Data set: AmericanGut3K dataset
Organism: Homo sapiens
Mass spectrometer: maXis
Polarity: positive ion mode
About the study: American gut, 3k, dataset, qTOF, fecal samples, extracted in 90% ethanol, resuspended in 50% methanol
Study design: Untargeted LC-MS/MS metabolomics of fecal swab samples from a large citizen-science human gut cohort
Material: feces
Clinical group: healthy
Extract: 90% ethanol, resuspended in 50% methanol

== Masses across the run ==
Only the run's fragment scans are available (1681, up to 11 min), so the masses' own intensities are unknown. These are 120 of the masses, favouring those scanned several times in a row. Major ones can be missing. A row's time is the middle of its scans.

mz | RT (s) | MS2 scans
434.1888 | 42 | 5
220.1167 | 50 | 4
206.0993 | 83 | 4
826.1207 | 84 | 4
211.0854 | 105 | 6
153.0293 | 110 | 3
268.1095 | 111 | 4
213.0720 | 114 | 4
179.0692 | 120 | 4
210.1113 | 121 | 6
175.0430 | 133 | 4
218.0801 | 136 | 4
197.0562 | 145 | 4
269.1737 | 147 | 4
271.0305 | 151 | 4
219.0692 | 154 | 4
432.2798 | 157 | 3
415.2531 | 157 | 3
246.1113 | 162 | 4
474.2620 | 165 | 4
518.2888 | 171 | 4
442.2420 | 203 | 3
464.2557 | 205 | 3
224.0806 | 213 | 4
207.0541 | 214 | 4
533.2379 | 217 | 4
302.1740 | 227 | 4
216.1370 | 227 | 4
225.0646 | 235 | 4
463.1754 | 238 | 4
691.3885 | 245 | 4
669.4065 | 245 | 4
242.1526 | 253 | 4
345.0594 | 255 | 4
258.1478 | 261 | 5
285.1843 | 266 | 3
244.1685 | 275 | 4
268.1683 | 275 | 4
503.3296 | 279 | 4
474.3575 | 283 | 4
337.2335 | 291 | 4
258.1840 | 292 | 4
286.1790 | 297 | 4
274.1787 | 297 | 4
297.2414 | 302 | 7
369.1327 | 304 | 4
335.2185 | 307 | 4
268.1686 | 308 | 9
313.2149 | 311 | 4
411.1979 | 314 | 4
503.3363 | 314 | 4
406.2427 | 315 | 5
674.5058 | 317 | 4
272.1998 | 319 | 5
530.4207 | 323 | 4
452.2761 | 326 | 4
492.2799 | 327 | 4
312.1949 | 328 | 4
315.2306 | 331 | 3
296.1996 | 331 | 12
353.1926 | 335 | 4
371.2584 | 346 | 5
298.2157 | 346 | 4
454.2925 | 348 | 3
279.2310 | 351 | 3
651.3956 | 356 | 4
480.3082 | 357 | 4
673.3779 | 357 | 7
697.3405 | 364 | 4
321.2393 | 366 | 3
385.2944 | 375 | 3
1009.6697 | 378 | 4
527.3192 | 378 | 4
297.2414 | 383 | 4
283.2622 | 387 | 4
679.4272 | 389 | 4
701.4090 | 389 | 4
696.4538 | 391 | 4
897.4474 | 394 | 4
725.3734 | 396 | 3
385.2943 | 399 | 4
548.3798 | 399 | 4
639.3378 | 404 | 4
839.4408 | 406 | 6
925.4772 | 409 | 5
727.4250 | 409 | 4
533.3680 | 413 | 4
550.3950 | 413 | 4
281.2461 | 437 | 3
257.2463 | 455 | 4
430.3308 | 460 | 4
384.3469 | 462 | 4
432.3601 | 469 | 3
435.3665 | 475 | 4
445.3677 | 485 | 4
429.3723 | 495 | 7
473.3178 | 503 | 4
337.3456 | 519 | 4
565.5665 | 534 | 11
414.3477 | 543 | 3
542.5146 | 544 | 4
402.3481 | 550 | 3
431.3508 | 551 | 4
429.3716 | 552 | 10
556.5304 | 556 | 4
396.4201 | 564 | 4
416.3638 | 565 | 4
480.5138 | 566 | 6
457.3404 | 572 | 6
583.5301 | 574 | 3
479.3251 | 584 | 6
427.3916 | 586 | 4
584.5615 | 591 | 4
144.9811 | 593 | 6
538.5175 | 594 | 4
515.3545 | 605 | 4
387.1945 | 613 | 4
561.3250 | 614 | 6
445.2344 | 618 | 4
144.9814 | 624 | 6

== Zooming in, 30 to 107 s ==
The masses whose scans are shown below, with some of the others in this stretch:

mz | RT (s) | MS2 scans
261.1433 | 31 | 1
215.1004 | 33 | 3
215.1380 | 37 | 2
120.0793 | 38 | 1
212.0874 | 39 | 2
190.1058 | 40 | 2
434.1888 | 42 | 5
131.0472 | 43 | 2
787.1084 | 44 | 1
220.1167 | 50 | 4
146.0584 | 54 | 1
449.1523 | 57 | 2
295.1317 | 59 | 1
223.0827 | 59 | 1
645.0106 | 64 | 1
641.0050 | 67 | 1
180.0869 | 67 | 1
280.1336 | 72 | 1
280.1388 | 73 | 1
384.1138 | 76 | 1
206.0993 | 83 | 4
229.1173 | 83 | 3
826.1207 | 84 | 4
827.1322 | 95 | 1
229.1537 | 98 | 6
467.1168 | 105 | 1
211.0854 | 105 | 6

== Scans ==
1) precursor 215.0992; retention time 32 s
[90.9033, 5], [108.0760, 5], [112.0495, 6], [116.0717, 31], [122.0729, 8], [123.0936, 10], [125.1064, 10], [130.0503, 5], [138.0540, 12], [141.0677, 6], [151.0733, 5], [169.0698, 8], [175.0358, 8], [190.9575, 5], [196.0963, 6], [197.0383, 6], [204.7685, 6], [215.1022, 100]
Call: Unknown.

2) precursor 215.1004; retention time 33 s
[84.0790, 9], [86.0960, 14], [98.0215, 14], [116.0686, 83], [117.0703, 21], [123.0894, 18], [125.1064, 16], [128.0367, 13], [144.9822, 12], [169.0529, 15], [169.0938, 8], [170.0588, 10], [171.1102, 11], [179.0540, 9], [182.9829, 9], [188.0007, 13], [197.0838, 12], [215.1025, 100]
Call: Mass differences fit CO2 to 171.1102. Small ions: 125.1064 C7H13N2+, 86.0960 C5H12N+.

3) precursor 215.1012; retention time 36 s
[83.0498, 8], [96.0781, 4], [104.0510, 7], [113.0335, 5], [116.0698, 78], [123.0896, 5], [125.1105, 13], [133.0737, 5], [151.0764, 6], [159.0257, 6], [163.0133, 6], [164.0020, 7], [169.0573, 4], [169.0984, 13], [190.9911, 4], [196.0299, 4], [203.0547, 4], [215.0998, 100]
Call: Tentative composition C9H15N2O4+.
Assigned peaks:
  m/z 113.0335 C4H5N2O2+ (C5H10O2 lost)
  m/z 116.0698 C5H10NO2+ (C4H5NO2 lost)
  m/z 215.0998 C9H15N2O4+ precursor

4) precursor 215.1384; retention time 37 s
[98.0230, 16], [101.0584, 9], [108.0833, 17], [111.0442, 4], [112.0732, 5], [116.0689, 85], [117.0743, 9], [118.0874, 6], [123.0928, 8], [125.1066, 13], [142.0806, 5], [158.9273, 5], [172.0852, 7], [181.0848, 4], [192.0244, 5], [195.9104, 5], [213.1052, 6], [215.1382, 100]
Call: C10H19N2O3+; most likely C10H18N2O3 as [M+H]+. No structure assigned. Likely class: Carboxylic acids and derivatives. This scan alone may not settle the call.
Assigned peaks:
  m/z 98.0230 C4H4NO2+ (C6H15NO lost)
  m/z 101.0584 C5H9O2+ (C5H10N2O lost)
  m/z 111.0442 C6H7O2+ (C4H12N2O lost)
  m/z 116.0689 C5H10NO2+ (C5H9NO lost)
  m/z 125.1066 C7H13N2+ (C3H6O3 lost)
  m/z 215.1382 C10H19N2O3+ precursor

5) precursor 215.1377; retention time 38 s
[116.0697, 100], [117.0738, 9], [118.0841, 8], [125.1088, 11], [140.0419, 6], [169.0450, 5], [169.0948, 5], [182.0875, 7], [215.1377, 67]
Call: C10H19N2O3+; most likely C10H18N2O3 as [M+H]+. No structure assigned. This scan alone may not settle the call.
Assigned peaks:
  m/z 116.0697 C5H10NO2+ (C5H9NO lost)
  m/z 215.1377 C10H19N2O3+ precursor
Ranked candidates for C10H18N2O3 [M+H]+:
  0.14 Valylproline, CC(C)C(N)C(=O)N1CCCC1C(=O)O
  0.86 not listed

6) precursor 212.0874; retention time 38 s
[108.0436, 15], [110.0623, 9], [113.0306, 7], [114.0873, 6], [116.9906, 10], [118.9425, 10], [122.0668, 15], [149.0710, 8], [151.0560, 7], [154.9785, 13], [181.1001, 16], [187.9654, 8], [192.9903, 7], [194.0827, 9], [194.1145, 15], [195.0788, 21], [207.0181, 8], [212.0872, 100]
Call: Tentative composition C8H15NNaO4+. Another ion of the same compound would help confirm this.

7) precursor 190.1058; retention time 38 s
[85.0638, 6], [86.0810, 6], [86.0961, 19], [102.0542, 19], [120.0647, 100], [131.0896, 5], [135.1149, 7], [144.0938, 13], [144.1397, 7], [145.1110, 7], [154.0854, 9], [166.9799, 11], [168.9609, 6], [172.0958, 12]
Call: The ion is C8H16NO4+.
Assigned peaks:
  m/z 85.0638 C5H9O+ (C3H7NO3 lost)
  m/z 86.0961 C5H12N+ (C3H4O4 lost)
  m/z 102.0542 C4H8NO2+ (C4H8O2 lost)
  m/z 120.0647 C4H10NO3+ (C4H6O lost)
  m/z 154.0854 C8H12NO2+ (2 H2O lost)
  m/z 172.0958 C8H14NO3+ (H2O lost)

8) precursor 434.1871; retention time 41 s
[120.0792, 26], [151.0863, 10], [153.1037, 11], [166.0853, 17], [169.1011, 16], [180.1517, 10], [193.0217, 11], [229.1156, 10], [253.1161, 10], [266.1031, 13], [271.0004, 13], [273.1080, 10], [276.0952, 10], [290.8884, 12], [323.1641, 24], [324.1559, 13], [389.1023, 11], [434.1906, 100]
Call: Small ions: 120.0792 C8H10N+.

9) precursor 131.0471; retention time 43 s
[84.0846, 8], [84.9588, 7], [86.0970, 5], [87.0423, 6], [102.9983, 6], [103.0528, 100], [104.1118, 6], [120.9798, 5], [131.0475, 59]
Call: Mass differences fit CO to 103.0528. Small ions: 103.0528 C8H7+.

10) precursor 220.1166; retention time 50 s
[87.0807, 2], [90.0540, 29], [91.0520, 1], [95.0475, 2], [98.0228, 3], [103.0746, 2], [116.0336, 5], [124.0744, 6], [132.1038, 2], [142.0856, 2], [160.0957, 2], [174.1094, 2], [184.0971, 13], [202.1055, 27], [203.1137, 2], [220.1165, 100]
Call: Neutral formula C9H17NO5 ([M+H]+); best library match pantothenic acid, SMILES CC(C)(CO)C(O)C(=O)NCCC(=O)O. No standard was run, so an isomer is possible. Compound class: Organooxygen compounds.
Assigned peaks:
  m/z 87.0807 C5H11O+ (C4H7NO4 lost)
  m/z 90.0540 C3H8NO2+ (C6H10O3 lost)
  m/z 98.0228 C4H4NO2+
  m/z 103.0746 C5H11O2+ (C4H7NO3 lost)
  m/z 116.0336 C4H6NO3+ (C5H12O2 lost)
  m/z 124.0744 C7H10NO+
  m/z 142.0856 C7H12NO2+ (C2H6O3 lost)
  m/z 160.0957 C7H14NO3+ (C2H4O2 lost)
  m/z 202.1055 C9H16NO4+ (H2O lost)
  m/z 220.1165 C9H18NO5+ precursor

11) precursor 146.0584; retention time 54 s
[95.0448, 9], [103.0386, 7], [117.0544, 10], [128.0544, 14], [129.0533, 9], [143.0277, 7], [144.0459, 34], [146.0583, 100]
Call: Tentative composition C9H8NO+. This scan alone may not settle the call.

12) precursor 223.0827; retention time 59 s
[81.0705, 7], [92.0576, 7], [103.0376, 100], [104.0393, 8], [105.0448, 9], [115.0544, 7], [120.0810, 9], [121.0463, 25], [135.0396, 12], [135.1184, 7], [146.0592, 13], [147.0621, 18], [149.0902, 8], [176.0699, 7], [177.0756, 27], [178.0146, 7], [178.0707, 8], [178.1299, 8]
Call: Tentative composition C9H11N4O3+. This scan alone may not settle the call.
Assigned peaks:
  m/z 103.0376 C4H7O3+ (C5H4N4 lost)
  m/z 177.0756 C8H9N4O+ (CH2O2 lost)
Ranked candidates for C9H10N4O3 [M+H]+:
  0.08 3-azido-2-nitro-3-phenylpropan-1-ol, [N-]=[N+]=NC(c1ccccc1)C(CO)[N+](=O)[O-]
  0.05 3-Azido-tyrosine, [N-]=[N+]=Nc1cc(CC(N)C(=O)O)ccc1O
  0.87 not listed

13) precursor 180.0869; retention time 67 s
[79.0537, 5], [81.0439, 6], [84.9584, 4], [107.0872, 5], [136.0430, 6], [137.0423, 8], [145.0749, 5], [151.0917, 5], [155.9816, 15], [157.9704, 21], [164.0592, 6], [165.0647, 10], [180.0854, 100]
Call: Small ions: 81.0439 C4H5N2+.

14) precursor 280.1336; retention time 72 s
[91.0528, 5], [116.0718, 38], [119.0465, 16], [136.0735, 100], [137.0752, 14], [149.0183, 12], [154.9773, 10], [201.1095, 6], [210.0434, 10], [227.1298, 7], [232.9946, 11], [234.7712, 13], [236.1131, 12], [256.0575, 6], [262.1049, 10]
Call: Tentative composition C18H18NO2+. This scan alone may not settle the call. Some main peaks are unassigned, so the spectrum may be mixed.

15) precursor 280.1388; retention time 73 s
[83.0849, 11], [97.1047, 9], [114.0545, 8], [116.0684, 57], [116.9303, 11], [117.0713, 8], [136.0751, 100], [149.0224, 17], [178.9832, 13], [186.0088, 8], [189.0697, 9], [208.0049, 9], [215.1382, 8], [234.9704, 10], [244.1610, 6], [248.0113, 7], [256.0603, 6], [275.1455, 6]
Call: Tentative composition C11H22NO7+. This scan alone may not settle the call.
Assigned peaks:
  m/z 83.0849 C6H11+ (C5H11NO7 lost)
  m/z 114.0545 C5H8NO2+ (C6H14O5 lost)
  m/z 136.0751 C8H10NO+
  m/z 149.0224 C8H5O3+

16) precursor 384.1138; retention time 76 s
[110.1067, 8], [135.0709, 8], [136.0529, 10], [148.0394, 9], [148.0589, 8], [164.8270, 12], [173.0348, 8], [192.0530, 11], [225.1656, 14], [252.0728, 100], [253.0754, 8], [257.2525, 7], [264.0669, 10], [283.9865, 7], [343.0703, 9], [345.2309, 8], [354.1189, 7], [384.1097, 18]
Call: Likely S-N6-succinyladenosine, O=C(O)CC(Nc1ncnc2c1ncn2C1OC(CO)C(O)C1O)C(=O)O (C14H17N5O8, [M+H]+).
Assigned peaks:
  m/z 148.0589 C5H10NO4+
  m/z 252.0728 C11H12N2O5+•
  m/z 384.1097 C14H18N5O8+ precursor
Ranked candidates for C14H17N5O8 [M+H]+:
  0.71 S-N6-succinyladenosine, O=C(O)CC(Nc1ncnc2c1ncn2C1OC(CO)C(O)C1O)C(=O)O
  0.29 not listed

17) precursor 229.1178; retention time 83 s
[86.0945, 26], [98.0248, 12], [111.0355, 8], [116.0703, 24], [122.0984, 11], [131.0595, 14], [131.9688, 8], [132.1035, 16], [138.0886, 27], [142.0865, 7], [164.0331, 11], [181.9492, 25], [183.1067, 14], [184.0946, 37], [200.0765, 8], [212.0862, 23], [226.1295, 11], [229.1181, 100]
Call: Tentative composition C10H17N2O4+. This scan alone may not settle the call.

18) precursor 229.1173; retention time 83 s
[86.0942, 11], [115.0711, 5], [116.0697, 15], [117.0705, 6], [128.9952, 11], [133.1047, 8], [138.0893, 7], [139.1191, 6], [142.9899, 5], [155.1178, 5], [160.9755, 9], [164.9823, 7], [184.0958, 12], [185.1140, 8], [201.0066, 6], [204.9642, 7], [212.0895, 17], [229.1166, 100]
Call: Tentative composition C10H17N2O4+.

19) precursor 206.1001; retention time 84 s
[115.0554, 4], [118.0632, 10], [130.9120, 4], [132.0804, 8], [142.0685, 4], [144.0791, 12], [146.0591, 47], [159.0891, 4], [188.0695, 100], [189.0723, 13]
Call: Small ions: 144.0791 C10H10N+, 132.0804 C9H10N+.

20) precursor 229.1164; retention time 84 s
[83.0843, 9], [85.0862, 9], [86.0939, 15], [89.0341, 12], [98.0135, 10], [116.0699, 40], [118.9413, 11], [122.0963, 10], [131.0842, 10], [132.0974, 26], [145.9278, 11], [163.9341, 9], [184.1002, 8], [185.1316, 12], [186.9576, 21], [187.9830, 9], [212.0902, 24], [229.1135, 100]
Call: Mass differences fit NH3 to 212.0902. Small ions: 122.0963 C8H12N+, 116.0699 C5H10NO2+, 83.0843 C6H11+.

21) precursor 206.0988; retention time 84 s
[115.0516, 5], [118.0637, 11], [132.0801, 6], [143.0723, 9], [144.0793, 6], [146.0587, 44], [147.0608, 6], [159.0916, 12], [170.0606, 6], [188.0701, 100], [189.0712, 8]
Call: Small ions: 144.0793 C10H10N+, 132.0801 C9H10N+, 118.0637 C8H8N+.

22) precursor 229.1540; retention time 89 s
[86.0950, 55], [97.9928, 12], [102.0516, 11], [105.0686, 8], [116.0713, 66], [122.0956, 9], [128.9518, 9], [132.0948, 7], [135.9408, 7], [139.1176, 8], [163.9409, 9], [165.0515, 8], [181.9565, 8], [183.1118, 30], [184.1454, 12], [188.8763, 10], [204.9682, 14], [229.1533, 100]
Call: Tentative composition C11H21N2O3+.

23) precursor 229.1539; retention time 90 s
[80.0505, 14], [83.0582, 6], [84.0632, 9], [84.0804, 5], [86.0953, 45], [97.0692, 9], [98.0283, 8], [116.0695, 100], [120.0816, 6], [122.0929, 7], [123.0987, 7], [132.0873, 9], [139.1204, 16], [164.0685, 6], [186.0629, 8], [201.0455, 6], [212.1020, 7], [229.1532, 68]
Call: C11H21N2O3+; most likely C11H20N2O3 as [M+H]+. No structure assigned. Likely class: Carboxylic acids and derivatives.
Assigned peaks:
  m/z 84.0804 C5H10N+ (C6H11NO3 lost)
  m/z 86.0953 C5H12N+ (C6H9NO3 lost)
  m/z 116.0695 C5H10NO2+ (C6H11NO lost)
  m/z 229.1532 C11H21N2O3+ precursor

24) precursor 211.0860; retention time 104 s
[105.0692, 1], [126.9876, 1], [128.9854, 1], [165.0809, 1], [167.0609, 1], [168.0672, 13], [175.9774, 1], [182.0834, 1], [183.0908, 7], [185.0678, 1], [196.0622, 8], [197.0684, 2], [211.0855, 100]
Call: Neutral formula C13H10N2O ([M+H]+); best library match Pyocyanin, SMILES Cn1c2cccc(=O)c-2nc2ccccc21. Regioisomers cannot be ruled out by MS2. Belongs to Diazanaphthalenes.
Assigned peaks:
  m/z 168.0672 C11H8N2+•
  m/z 183.0908 C12H11N2+ (CO lost)
  m/z 196.0622 C12H8N2O+•
  m/z 211.0855 C13H11N2O+ precursor

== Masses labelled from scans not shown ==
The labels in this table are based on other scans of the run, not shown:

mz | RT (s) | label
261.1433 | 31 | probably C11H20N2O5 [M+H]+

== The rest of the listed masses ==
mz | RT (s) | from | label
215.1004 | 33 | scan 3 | tentatively C9H15N2O4+
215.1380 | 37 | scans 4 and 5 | probably C10H18N2O3 [M+H]+
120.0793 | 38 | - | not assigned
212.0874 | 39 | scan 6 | tentatively C8H15NNaO4+
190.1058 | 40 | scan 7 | C8H16NO4+
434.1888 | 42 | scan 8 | not assigned
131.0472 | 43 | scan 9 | not assigned
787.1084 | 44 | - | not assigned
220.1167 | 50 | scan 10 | putatively pantothenic acid, C9H17NO5 [M+H]+
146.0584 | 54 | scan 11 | tentatively C9H8NO+
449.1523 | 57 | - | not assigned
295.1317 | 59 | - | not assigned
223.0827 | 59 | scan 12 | tentatively C9H11N4O3+
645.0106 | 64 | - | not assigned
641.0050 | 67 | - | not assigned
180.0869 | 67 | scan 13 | not assigned
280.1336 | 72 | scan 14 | tentatively C18H18NO2+ (the spectrum may be mixed)
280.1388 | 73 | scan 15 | tentatively C11H22NO7+
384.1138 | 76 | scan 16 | likely S-N6-succinyladenosine, C14H17N5O8 [M+H]+
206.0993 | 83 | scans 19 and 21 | not assigned
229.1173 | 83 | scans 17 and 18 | tentatively C10H17N2O4+
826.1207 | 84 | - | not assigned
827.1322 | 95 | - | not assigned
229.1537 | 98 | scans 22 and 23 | probably C11H20N2O3 [M+H]+
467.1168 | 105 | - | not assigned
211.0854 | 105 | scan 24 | putatively Pyocyanin, C13H10N2O [M+H]+